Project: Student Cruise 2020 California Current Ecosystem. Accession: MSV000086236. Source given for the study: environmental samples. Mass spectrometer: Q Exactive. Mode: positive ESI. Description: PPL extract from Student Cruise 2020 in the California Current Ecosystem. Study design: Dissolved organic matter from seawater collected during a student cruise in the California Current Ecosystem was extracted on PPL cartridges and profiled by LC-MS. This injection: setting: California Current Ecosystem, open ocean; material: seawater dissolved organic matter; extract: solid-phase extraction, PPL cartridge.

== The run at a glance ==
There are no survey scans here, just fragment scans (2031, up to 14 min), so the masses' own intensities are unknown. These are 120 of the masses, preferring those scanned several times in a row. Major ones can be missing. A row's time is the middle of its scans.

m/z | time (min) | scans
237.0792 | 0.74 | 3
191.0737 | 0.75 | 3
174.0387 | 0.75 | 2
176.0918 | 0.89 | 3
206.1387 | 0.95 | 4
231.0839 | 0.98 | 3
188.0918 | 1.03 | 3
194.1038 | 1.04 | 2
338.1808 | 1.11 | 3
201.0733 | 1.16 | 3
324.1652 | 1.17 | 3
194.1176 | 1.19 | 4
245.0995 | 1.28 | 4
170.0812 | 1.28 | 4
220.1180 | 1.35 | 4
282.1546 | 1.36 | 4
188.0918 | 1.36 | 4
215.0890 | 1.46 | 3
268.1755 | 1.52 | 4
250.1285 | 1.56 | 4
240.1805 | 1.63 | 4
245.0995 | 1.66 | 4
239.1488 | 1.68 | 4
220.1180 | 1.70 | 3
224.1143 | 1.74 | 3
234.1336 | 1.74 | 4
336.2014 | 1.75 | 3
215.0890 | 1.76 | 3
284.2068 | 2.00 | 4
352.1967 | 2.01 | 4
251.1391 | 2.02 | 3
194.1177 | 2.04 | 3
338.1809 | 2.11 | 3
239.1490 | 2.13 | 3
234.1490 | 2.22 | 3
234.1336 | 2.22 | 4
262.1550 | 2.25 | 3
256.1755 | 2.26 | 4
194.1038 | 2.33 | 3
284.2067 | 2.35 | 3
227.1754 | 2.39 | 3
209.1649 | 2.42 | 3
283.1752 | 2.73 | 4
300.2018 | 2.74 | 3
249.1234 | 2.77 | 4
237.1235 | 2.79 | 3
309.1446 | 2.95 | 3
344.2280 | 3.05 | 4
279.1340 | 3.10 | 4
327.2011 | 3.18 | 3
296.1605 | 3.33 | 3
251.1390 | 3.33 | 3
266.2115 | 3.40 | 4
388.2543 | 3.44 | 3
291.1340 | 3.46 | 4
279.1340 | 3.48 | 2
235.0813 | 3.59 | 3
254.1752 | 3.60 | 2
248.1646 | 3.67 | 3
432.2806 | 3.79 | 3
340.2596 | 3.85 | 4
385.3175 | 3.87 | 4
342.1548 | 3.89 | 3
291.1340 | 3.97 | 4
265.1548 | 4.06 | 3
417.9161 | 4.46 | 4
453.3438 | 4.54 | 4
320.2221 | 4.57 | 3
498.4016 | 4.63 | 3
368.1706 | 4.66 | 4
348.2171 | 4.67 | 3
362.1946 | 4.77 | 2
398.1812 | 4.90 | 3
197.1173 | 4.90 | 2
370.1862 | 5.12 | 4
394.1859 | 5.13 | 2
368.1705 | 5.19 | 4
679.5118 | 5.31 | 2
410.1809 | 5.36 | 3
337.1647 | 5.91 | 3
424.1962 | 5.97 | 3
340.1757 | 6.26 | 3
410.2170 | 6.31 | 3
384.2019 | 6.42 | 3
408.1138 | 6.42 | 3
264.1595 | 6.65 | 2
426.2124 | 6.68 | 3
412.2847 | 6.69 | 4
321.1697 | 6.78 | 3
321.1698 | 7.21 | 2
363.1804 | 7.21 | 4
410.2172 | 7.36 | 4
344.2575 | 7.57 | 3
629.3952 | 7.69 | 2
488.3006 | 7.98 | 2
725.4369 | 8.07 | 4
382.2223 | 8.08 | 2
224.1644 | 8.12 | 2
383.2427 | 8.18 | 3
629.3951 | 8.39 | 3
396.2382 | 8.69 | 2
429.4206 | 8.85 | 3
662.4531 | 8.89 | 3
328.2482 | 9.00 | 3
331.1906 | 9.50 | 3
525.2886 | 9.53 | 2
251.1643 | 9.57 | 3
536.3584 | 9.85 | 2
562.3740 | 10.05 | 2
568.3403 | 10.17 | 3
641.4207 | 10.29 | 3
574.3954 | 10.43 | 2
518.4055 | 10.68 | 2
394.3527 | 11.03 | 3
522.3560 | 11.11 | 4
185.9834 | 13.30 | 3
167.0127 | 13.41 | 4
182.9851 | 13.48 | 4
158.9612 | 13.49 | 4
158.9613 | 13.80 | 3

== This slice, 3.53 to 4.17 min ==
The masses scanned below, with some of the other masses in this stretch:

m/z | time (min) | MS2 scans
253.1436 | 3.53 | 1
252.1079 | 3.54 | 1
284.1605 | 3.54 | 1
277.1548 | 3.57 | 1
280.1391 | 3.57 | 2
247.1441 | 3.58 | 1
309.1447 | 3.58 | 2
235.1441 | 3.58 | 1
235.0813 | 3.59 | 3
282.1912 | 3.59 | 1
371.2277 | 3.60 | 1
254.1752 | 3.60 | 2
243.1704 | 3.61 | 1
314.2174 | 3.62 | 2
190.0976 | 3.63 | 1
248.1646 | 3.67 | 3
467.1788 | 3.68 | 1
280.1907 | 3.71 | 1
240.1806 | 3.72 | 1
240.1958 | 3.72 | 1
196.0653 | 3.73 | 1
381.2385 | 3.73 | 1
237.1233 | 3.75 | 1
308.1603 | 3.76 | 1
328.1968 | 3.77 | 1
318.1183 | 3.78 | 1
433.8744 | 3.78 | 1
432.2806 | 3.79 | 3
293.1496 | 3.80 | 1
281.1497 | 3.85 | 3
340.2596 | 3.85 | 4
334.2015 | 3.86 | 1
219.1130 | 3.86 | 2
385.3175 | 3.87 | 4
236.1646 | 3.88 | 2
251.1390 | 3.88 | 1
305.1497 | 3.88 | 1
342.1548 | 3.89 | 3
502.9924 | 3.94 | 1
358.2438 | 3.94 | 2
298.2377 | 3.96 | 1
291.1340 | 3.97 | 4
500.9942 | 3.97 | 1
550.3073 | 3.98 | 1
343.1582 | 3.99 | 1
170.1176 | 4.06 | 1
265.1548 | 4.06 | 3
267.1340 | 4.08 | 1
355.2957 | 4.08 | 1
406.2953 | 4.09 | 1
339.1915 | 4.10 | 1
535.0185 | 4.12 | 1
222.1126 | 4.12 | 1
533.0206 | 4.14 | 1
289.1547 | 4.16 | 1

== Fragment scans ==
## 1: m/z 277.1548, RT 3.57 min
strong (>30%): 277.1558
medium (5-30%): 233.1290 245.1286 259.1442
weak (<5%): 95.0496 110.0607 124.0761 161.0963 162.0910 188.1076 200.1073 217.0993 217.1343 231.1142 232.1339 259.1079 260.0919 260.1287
Ion formula C15H21N2O3+; adduct and structure open. Confidence 0.98.
Peaks:
- 277.1558 C15H21N2O3+ (precursor)
- 260.1287 C15H18NO3+ (NH3 lost)
- 259.1442 C15H19N2O2+ (H2O lost)
- 245.1286 C14H17N2O2+ (CH4O lost)
- 233.1290 C13H17N2O2+ (C2H4O lost)
- 232.1339 C14H18NO2+ (CH3NO lost)
- 231.1142 C13H15N2O2+ (C2H6O lost)
- 217.1343 C13H17N2O+ (C2H4O2 lost)
- 200.1073 C13H14NO+ (C2H7NO2 lost)
- 188.1076 C12H14NO+ (C3H7NO2 lost)
- 162.0910 C10H12NO+ (C5H9NO2 lost)
- 161.0963 C11H13O+ (C4H8N2O2 lost)
- 124.0761 C7H10NO+ (C8H11NO2 lost)
- 110.0607 C6H8NO+ (C9H13NO2 lost)
- 95.0496 C6H7O+ (C9H14N2O2 lost)

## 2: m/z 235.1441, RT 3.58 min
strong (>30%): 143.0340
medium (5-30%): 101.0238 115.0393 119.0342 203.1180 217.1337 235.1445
Best ion formula, uncertain: C13H19N2O2+. Much of the strong signal is not assigned to this ion.

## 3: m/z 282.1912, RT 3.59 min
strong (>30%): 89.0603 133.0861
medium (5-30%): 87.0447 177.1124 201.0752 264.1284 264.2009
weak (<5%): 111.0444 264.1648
Likely 18-Crown-6, C1COCCOCCOCCOCCOCCO1 (C12H24O6, [M+NH4]+). Confidence 0.76.
Peaks:
- 177.1124 C8H17O4+ (C4H11NO2 lost)
- 111.0444 C6H7O2+
- 89.0603 C4H9O2+ (C8H19NO4 lost)
- 87.0447 C4H7O2+
Chance of each structure for C12H24O6 [M+NH4]+:
- 76% 18-Crown-6, C1COCCOCCOCCOCCOCCO1
- 24% other

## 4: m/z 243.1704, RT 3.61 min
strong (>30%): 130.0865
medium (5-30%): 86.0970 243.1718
Likely formula C12H22N2O3 ([M+H]+, ion C12H23N2O3+). Confidence 0.90.
Peaks:
- 243.1718 C12H23N2O3+ (precursor)
- 130.0865 C6H12NO2+ (C6H11NO lost)
- 86.0970 C5H12N+ (C7H11NO3 lost)

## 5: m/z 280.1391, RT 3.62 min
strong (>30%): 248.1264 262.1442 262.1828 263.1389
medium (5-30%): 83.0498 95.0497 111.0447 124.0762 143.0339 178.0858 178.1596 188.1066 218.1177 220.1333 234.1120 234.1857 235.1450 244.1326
By mass alone: 111.0447 C6H7O2+, 95.0497 C6H7O+, 83.0498 C5H7O+. Formula: undetermined. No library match.

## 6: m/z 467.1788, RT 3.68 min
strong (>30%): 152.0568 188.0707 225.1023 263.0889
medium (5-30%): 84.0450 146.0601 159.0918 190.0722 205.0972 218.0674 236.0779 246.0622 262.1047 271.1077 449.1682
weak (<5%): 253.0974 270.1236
Likely formula C21H22N8O5 ([M+H]+, ion C21H23N8O5+). Confidence 0.82. Likely class: Carboxylic acids and derivatives.
Peaks:
- 449.1682 C21H21N8O4+ (H2O lost)
- 263.0889 C10H11N6O3+
- 262.1047 C10H12N7O2+
- 253.0974 C15H13N2O2+
- 246.0622 C10H8N5O3+
- 236.0779 C9H10N5O3+
- 225.1023 C14H13N2O+
- 218.0674 C9H8N5O2+
- 205.0972 C11H13N2O2+
- 188.0707 C11H10NO2+
- 159.0918 C10H11N2+
- 146.0601 C9H8NO+
- 84.0450 C4H6NO+

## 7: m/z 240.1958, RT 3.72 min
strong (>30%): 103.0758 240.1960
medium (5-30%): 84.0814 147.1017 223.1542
Best ion formula, uncertain: C14H26NO2+. Confidence 0.75.
Peaks:
- 240.1960 C14H26NO2+ (precursor)
- 103.0758 C5H11O2+ (C9H15N lost)
- 84.0814 C5H10N+ (C9H16O2 lost)
Chance of each structure for C14H25NO2 [M+H]+:
- 18% methyl 2-cyclohexyl-2-piperidin-2-ylacetate, COC(=O)C(C1CCCCC1)C1CCCCN1
- 82% other

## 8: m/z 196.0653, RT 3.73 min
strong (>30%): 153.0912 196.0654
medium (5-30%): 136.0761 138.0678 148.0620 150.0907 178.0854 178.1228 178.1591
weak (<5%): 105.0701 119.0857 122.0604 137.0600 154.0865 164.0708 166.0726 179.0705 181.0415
Likely formula C7H9N5S ([M+H]+, ion C7H10N5S+).

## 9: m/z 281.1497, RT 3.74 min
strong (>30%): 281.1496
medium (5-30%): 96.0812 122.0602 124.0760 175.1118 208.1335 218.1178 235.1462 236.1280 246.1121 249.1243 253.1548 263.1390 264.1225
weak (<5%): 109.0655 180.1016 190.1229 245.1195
Ion formula C14H21N2O4+; adduct and structure open. Confidence 0.91.
Peaks:
- 281.1496 C14H21N2O4+ (precursor)
- 263.1390 C14H19N2O3+ (H2O lost)
- 253.1548 C13H21N2O3+ (CO lost)
- 249.1243 C13H17N2O3+ (CH4O lost)
- 236.1280 C13H18NO3+ (CH3NO lost)
- 218.1178 C13H16NO2+ (CH5NO2 lost)
- 208.1335 C12H18NO2+ (C2H3NO2 lost)
- 190.1229 C12H16NO+ (C2H5NO3 lost)
- 180.1016 C10H14NO2+ (C4H7NO2 lost)
- 175.1118 C12H15O+ (C2H6N2O3 lost)
- 124.0760 C7H10NO+ (C7H11NO3 lost)
- 122.0602 C7H8NO+ (C7H13NO3 lost)
- 109.0655 C7H9O+ (C7H12N2O3 lost)
- 96.0812 C6H10N+ (C8H11NO4 lost)

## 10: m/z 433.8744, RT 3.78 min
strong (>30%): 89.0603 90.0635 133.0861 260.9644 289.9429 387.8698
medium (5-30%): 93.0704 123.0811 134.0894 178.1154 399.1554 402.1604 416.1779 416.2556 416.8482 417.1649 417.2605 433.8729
Precursor loses NH3 to 416.8482, CH2O2 to 387.8698. By mass alone: 123.0811 C8H11O+, 93.0704 C7H9+, 89.0603 C4H9O2+. Commonly read as 89.0603 (polyethylene glycol unit), though other structures fit. Formula: undetermined. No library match.

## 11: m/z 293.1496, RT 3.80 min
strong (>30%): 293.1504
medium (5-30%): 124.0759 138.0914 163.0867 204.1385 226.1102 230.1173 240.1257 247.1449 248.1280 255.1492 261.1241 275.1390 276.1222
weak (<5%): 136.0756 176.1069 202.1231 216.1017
Ion formula C15H21N2O4+; adduct and structure open. Confidence 0.99.
Peaks:
- 293.1504 C15H21N2O4+ (precursor)
- 275.1390 C15H19N2O3+ (H2O lost)
- 261.1241 C14H17N2O3+ (CH4O lost)
- 247.1449 C14H19N2O2+ (CH2O2 lost)
- 240.1257 C15H16N2O+•
- 226.1102 C14H14N2O+•
- 216.1017 C13H14NO2+ (C2H7NO2 lost)
- 204.1385 C13H18NO+ (C2H3NO3 lost)
- 202.1231 C13H16NO+ (C2H5NO3 lost)
- 176.1069 C11H14NO+ (C4H7NO3 lost)
- 163.0867 C9H11N2O+ (C6H10O3 lost)
- 138.0914 C8H12NO+ (C7H9NO3 lost)
- 136.0756 C8H10NO+ (C7H11NO3 lost)
- 124.0759 C7H10NO+ (C8H11NO3 lost)

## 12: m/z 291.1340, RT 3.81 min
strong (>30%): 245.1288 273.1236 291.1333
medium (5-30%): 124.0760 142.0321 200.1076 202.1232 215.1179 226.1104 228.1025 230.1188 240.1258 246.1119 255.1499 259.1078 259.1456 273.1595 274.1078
Ion formula C15H19N2O4+; adduct and structure open. Confidence 1.00.
Peaks:
- 291.1333 C15H19N2O4+ (precursor)
- 274.1078 C15H16NO4+ (NH3 lost)
- 273.1236 C15H17N2O3+ (H2O lost)
- 259.1078 C14H15N2O3+ (CH4O lost)
- 245.1288 C14H17N2O2+ (CH2O2 lost)
- 230.1188 C14H16NO2+ (CH3NO2 lost)
- 228.1025 C14H14NO2+ (CH5NO2 lost)
- 226.1104 C14H14N2O+•
- 215.1179 C13H15N2O+ (C2H4O3 lost)
- 202.1232 C13H16NO+ (C2H3NO3 lost)
- 200.1076 C13H14NO+ (C2H5NO3 lost)
- 124.0760 C7H10NO+ (C8H9NO3 lost)

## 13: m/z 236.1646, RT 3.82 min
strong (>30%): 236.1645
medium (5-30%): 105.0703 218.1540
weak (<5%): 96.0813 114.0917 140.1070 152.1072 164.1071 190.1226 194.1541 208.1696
Ion formula C14H22NO2+; adduct and structure open. Confidence 1.00.
Peaks:
- 236.1645 C14H22NO2+ (precursor)
- 218.1540 C14H20NO+ (H2O lost)
- 208.1696 C13H22NO+ (CO lost)
- 194.1541 C12H20NO+ (C2H2O lost)
- 190.1226 C12H16NO+ (C2H6O lost)
- 164.1071 C10H14NO+ (C4H8O lost)
- 152.1072 C9H14NO+ (C5H8O lost)
- 140.1070 C8H14NO+ (C6H8O lost)
- 114.0917 C6H12NO+ (C8H10O lost)
- 105.0703 C8H9+ (C6H13NO2 lost)
- 96.0813 C6H10N+ (C8H12O2 lost)

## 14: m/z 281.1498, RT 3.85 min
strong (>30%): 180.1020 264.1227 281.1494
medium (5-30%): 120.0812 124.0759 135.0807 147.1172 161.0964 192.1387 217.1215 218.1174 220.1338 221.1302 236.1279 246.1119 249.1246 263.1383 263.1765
Ion formula C14H21N2O4+; adduct and structure open. This ion alone may not settle the call. Confidence 0.97.
Peaks:
- 281.1494 C14H21N2O4+ (precursor)
- 249.1246 C13H17N2O3+ (CH4O lost)
- 221.1302 C12H17N2O2+ (C2H4O2 lost)
- 220.1338 C13H18NO2+ (CH3NO2 lost)
- 218.1174 C13H16NO2+ (CH5NO2 lost)
- 192.1387 C12H18NO+ (C2H3NO3 lost)
- 180.1020 C10H14NO2+ (C4H7NO2 lost)
- 161.0964 C11H13O+ (C3H8N2O3 lost)
- 147.1172 C11H15+ (C3H6N2O4 lost)
- 135.0807 C9H11O+ (C5H10N2O3 lost)
- 124.0759 C7H10NO+ (C7H11NO3 lost)
- 120.0812 C8H10N+ (C6H11NO4 lost)

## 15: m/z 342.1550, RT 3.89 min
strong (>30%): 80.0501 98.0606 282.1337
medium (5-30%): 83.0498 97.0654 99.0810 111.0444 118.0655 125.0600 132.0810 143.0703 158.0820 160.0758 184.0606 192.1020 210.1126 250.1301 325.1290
Ion formula C16H24NO7+; adduct and structure open. Confidence 0.99.
Peaks:
- 325.1290 C16H21O7+ (NH3 lost)
- 282.1337 C14H20NO5+ (C2H4O2 lost)
- 250.1301 C10H20NO6+ (C6H4O lost)
- 210.1126 C11H16NO3+ (C5H8O4 lost)
- 192.1020 C11H14NO2+ (C5H10O5 lost)
- 184.0606 C8H10NO4+ (C8H14O3 lost)
- 160.0758 C10H10NO+ (C6H14O6 lost)
- 158.0820 C7H12NO3+ (C9H12O4 lost)
- 143.0703 C7H11O3+ (C9H13NO4 lost)
- 132.0810 C9H10N+
- 125.0600 C7H9O2+
- 118.0655 C8H8N+
- 111.0444 C6H7O2+
- 99.0810 C6H11O+
- 98.0606 C5H8NO+
- 97.0654 C6H9O+
- 83.0498 C5H7O+
- 80.0501 C5H6N+

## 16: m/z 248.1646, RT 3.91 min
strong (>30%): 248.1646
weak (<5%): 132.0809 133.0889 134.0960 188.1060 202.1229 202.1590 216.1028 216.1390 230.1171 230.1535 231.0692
Ion formula C15H22NO2+; adduct and structure open. Confidence 0.98.
Peaks:
- 248.1646 C15H22NO2+ (precursor)
- 216.1390 C14H18NO+ (CH4O lost)
- 202.1590 C14H20N+ (CH2O2 lost)
- 202.1229 C13H16NO+ (C2H6O lost)
- 134.0960 C9H12N+ (C6H10O2 lost)
- 132.0809 C9H10N+ (C6H12O2 lost)

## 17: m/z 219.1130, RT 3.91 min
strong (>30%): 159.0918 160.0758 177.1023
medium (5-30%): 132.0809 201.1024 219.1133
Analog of C5:0 Serotonin (CCCCC(=O)NCCc1c[nH]c2ccc(O)cc12); mass difference -42.0470, -C3H6. 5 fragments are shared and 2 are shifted. Likely C12H14N2O2, observed as [M+H]+.
Peaks:
- 219.1133 C12H15N2O2+ (precursor)
- 201.1024 C12H13N2O+ (H2O lost)
- 177.1023 C10H13N2O+ (C2H2O lost)
- 160.0758 C10H10NO+ (C2H5NO lost)
- 159.0918 C10H11N2+ (C2H4O2 lost)
- 132.0809 C9H10N+ (C3H5NO2 lost)

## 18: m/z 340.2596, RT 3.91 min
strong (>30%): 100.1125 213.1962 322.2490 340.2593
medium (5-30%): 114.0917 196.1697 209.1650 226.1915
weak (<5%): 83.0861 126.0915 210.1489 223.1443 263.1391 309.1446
Ion formula C18H34N3O3+; adduct and structure open. Confidence 0.97.
Peaks:
- 340.2593 C18H34N3O3+ (precursor)
- 322.2490 C18H32N3O2+ (H2O lost)
- 226.1915 C12H24N3O+ (C6H10O2 lost)
- 223.1443 C12H19N2O2+ (C6H15NO lost)
- 213.1962 C12H25N2O+ (C6H9NO2 lost)
- 210.1489 C12H20NO2+ (C6H14N2O lost)
- 209.1650 C12H21N2O+ (C6H13NO2 lost)
- 196.1697 C12H22NO+ (C6H12N2O2 lost)
- 126.0915 C7H12NO+
- 114.0917 C6H12NO+
- 100.1125 C6H14N+
- 83.0861 C6H11+

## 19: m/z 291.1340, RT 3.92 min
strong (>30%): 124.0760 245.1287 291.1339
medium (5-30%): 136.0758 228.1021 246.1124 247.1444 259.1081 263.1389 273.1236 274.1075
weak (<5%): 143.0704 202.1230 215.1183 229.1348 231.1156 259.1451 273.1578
Ion formula C15H19N2O4+; adduct and structure open. Confidence 1.00.
Peaks:
- 291.1339 C15H19N2O4+ (precursor)
- 274.1075 C15H16NO4+ (NH3 lost)
- 273.1236 C15H17N2O3+ (H2O lost)
- 259.1081 C14H15N2O3+ (CH4O lost)
- 247.1444 C14H19N2O2+ (CO2 lost)
- 246.1124 C14H16NO3+ (CH3NO lost)
- 245.1287 C14H17N2O2+ (CH2O2 lost)
- 229.1348 C14H17N2O+ (CH2O3 lost)
- 228.1021 C14H14NO2+ (CH5NO2 lost)
- 215.1183 C13H15N2O+ (C2H4O3 lost)
- 202.1230 C13H16NO+ (C2H3NO3 lost)
- 143.0704 C7H11O3+ (C8H8N2O lost)
- 136.0758 C8H10NO+ (C7H9NO3 lost)
- 124.0760 C7H10NO+ (C8H9NO3 lost)

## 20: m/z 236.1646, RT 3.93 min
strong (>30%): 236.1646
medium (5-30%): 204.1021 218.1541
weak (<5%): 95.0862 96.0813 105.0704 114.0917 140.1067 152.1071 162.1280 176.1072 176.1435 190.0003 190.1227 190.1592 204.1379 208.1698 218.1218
Ion formula C14H22NO2+; adduct and structure open. Confidence 1.00.
Peaks:
- 236.1646 C14H22NO2+ (precursor)
- 218.1541 C14H20NO+ (H2O lost)
- 208.1698 C13H22NO+ (CO lost)
- 190.1592 C13H20N+ (CH2O2 lost)
- 190.1227 C12H16NO+ (C2H6O lost)
- 176.1435 C12H18N+ (C2H4O2 lost)
- 176.1072 C11H14NO+ (C3H8O lost)
- 162.1280 C11H16N+ (C3H6O2 lost)
- 152.1071 C9H14NO+ (C5H8O lost)
- 140.1067 C8H14NO+ (C6H8O lost)
- 114.0917 C6H12NO+ (C8H10O lost)
- 105.0704 C8H9+ (C6H13NO2 lost)
- 96.0813 C6H10N+ (C8H12O2 lost)
- 95.0862 C7H11+ (C7H11NO2 lost)

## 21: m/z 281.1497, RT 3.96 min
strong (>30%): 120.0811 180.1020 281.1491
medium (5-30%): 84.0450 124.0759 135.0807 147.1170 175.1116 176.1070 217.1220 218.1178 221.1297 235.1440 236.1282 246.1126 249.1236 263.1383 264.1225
Likely formula C14H20N2O4 ([M+H]+, ion C14H21N2O4+). Confidence 0.95.
Peaks:
- 281.1491 C14H21N2O4+ (precursor)
- 249.1236 C13H17N2O3+ (CH4O lost)
- 246.1126 C14H16NO3+ (H2O + NH3 lost)
- 236.1282 C13H18NO3+ (CH3NO lost)
- 235.1440 C13H19N2O2+ (CH2O2 lost)
- 221.1297 C12H17N2O2+ (C2H4O2 lost)
- 218.1178 C13H16NO2+ (CH5NO2 lost)
- 180.1020 C10H14NO2+ (C4H7NO2 lost)
- 176.1070 C11H14NO+ (C3H7NO3 lost)
- 175.1116 C12H15O+ (C2H6N2O3 lost)
- 147.1170 C11H15+ (C3H6N2O4 lost)
- 135.0807 C9H11O+ (C5H10N2O3 lost)
- 124.0759 C7H10NO+ (C7H11NO3 lost)
- 120.0811 C8H10N+ (C6H11NO4 lost)
- 84.0450 C4H6NO+ (C10H15NO3 lost)
Chance of each structure for C14H20N2O4 [M+H]+:
- 17% COC(=O)C(Cc1ccccc1)NC(=O)C(N)C(C)O (in silico)
- 83% other

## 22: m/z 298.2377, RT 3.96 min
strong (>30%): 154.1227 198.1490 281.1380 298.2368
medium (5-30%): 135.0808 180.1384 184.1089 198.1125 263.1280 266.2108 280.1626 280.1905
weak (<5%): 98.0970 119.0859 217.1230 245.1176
Likely formula C17H31NO3 ([M+H]+, ion C17H32NO3+). Confidence 0.77.
Peaks:
- 298.2368 C17H32NO3+ (precursor)
- 198.1490 C11H20NO2+ (C6H12O lost)
- 198.1125 C10H16NO3+ (C7H16 lost)
- 180.1384 C11H18NO+ (C6H14O2 lost)
- 154.1227 C9H16NO+ (C8H16O2 lost)
- 135.0808 C9H11O+
- 119.0859 C9H11+
- 98.0970 C6H12N+

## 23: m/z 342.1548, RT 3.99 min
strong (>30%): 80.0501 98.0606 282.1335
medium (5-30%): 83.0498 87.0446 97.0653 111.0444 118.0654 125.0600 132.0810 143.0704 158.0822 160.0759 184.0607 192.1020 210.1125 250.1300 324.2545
Ion formula C16H24NO7+; adduct and structure open. Confidence 0.99.
Peaks:
- 250.1300 C10H20NO6+ (C6H4O lost)
- 210.1125 C11H16NO3+ (C5H8O4 lost)
- 192.1020 C11H14NO2+ (C5H10O5 lost)
- 184.0607 C8H10NO4+ (C8H14O3 lost)
- 160.0759 C10H10NO+ (C6H14O6 lost)
- 158.0822 C7H12NO3+ (C9H12O4 lost)
- 143.0704 C7H11O3+ (C9H13NO4 lost)
- 132.0810 C9H10N+
- 125.0600 C7H9O2+
- 118.0654 C8H8N+
- 111.0444 C6H7O2+
- 98.0606 C5H8NO+
- 97.0653 C6H9O+
- 87.0446 C4H7O2+
- 83.0498 C5H7O+
- 80.0501 C5H6N+

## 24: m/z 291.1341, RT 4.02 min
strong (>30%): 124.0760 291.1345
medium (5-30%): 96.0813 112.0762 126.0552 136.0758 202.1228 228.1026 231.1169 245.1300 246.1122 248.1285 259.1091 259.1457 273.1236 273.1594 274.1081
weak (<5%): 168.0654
Ion formula C15H19N2O4+; adduct and structure open. Confidence 1.00.
Peaks:
- 291.1345 C15H19N2O4+ (precursor)
- 274.1081 C15H16NO4+ (NH3 lost)
- 273.1236 C15H17N2O3+ (H2O lost)
- 259.1091 C14H15N2O3+ (CH4O lost)
- 248.1285 C14H18NO3+ (HNCO lost)
- 245.1300 C14H17N2O2+ (CH2O2 lost)
- 228.1026 C14H14NO2+ (CH5NO2 lost)
- 202.1228 C13H16NO+ (C2H3NO3 lost)
- 168.0654 C8H10NO3+ (C7H9NO lost)
- 136.0758 C8H10NO+ (C7H9NO3 lost)
- 126.0552 C6H8NO2+ (C9H11NO2 lost)
- 124.0760 C7H10NO+ (C8H9NO3 lost)
- 112.0762 C6H10NO+ (C9H9NO3 lost)
- 96.0813 C6H10N+ (C9H9NO4 lost)

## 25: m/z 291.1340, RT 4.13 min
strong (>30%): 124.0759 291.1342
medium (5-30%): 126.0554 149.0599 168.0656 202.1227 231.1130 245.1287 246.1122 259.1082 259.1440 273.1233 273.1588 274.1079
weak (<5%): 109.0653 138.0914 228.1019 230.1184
Ion formula C15H19N2O4+; adduct and structure open. Confidence 0.99.
Peaks:
- 291.1342 C15H19N2O4+ (precursor)
- 274.1079 C15H16NO4+ (NH3 lost)
- 259.1082 C14H15N2O3+ (CH4O lost)
- 245.1287 C14H17N2O2+ (CH2O2 lost)
- 231.1130 C13H15N2O2+ (C2H4O2 lost)
- 230.1184 C14H16NO2+ (CH3NO2 lost)
- 228.1019 C14H14NO2+ (CH5NO2 lost)
- 202.1227 C13H16NO+ (C2H3NO3 lost)
- 168.0656 C8H10NO3+ (C7H9NO lost)
- 149.0599 C9H9O2+ (C6H10N2O2 lost)
- 138.0914 C8H12NO+ (C7H7NO3 lost)
- 126.0554 C6H8NO2+ (C9H11NO2 lost)
- 124.0759 C7H10NO+ (C8H9NO3 lost)
- 109.0653 C7H9O+ (C8H10N2O3 lost)

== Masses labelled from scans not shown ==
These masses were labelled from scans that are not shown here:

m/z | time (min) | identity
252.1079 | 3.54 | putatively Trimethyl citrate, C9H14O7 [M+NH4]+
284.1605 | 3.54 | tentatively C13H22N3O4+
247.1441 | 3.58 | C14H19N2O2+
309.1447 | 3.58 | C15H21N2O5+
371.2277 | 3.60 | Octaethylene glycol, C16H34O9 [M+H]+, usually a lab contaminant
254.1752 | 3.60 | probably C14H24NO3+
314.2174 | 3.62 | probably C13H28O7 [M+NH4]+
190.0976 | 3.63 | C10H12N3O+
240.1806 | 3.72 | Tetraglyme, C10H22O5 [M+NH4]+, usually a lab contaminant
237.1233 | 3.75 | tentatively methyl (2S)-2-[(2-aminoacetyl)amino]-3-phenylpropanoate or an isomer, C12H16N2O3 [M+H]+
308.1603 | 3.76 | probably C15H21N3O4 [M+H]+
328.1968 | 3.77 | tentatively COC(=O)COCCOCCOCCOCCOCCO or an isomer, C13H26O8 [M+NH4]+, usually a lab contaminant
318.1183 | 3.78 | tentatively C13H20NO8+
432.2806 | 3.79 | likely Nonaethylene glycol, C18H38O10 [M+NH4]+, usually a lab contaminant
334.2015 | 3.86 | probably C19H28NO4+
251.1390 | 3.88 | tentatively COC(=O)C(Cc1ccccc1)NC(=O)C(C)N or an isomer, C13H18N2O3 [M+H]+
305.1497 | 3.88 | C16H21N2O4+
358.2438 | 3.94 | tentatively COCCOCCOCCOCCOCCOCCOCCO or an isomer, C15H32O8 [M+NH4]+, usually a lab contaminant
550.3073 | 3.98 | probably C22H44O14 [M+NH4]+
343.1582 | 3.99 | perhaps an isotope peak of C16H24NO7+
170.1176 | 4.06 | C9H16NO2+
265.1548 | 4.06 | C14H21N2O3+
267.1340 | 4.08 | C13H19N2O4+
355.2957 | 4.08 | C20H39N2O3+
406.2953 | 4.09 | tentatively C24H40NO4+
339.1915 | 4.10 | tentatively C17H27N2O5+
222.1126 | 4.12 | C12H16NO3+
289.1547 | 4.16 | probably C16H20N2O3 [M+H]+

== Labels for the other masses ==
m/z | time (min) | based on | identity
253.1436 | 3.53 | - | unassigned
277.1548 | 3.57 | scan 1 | C15H21N2O3+
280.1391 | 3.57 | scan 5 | unassigned
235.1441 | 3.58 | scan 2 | tentatively C13H19N2O2+ (the spectrum may be mixed)
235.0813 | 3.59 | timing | probably [M+H]+ of the molecule that gives 252.1079 (putatively Trimethyl citrate)
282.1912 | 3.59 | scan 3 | likely 18-Crown-6, C12H24O6 [M+NH4]+, usually a lab contaminant
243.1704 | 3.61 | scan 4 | probably C12H22N2O3 [M+H]+
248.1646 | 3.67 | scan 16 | C15H22NO2+
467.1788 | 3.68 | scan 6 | probably C21H22N8O5 [M+H]+
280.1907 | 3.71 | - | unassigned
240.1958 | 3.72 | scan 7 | tentatively C14H26NO2+
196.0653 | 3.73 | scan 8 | probably C7H9N5S [M+H]+
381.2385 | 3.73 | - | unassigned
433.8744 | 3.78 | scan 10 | unassigned
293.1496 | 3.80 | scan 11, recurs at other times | C15H21N2O4+ (perhaps background, or a peak's tail)
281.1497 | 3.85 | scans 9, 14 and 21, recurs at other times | probably C14H20N2O4 [M+H]+ (perhaps background, or a peak's tail)
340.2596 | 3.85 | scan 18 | C18H34N3O3+
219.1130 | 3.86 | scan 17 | probably C12H14N2O2 [M+H]+
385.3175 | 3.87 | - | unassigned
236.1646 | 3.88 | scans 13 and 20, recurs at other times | C14H22NO2+ (perhaps background, or a peak's tail)
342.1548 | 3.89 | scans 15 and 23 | C16H24NO7+
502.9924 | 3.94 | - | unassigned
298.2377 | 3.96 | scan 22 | probably C17H31NO3 [M+H]+
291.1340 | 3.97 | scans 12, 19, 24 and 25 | C15H19N2O4+
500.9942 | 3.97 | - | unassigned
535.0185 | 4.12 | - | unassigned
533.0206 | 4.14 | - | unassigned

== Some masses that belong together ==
- At 3.54 min, 2 masses probably come from one molecule, putatively Trimethyl citrate (C9H14O7): 252.1079 [M+NH4]+ and 235.0813 [M+H]+.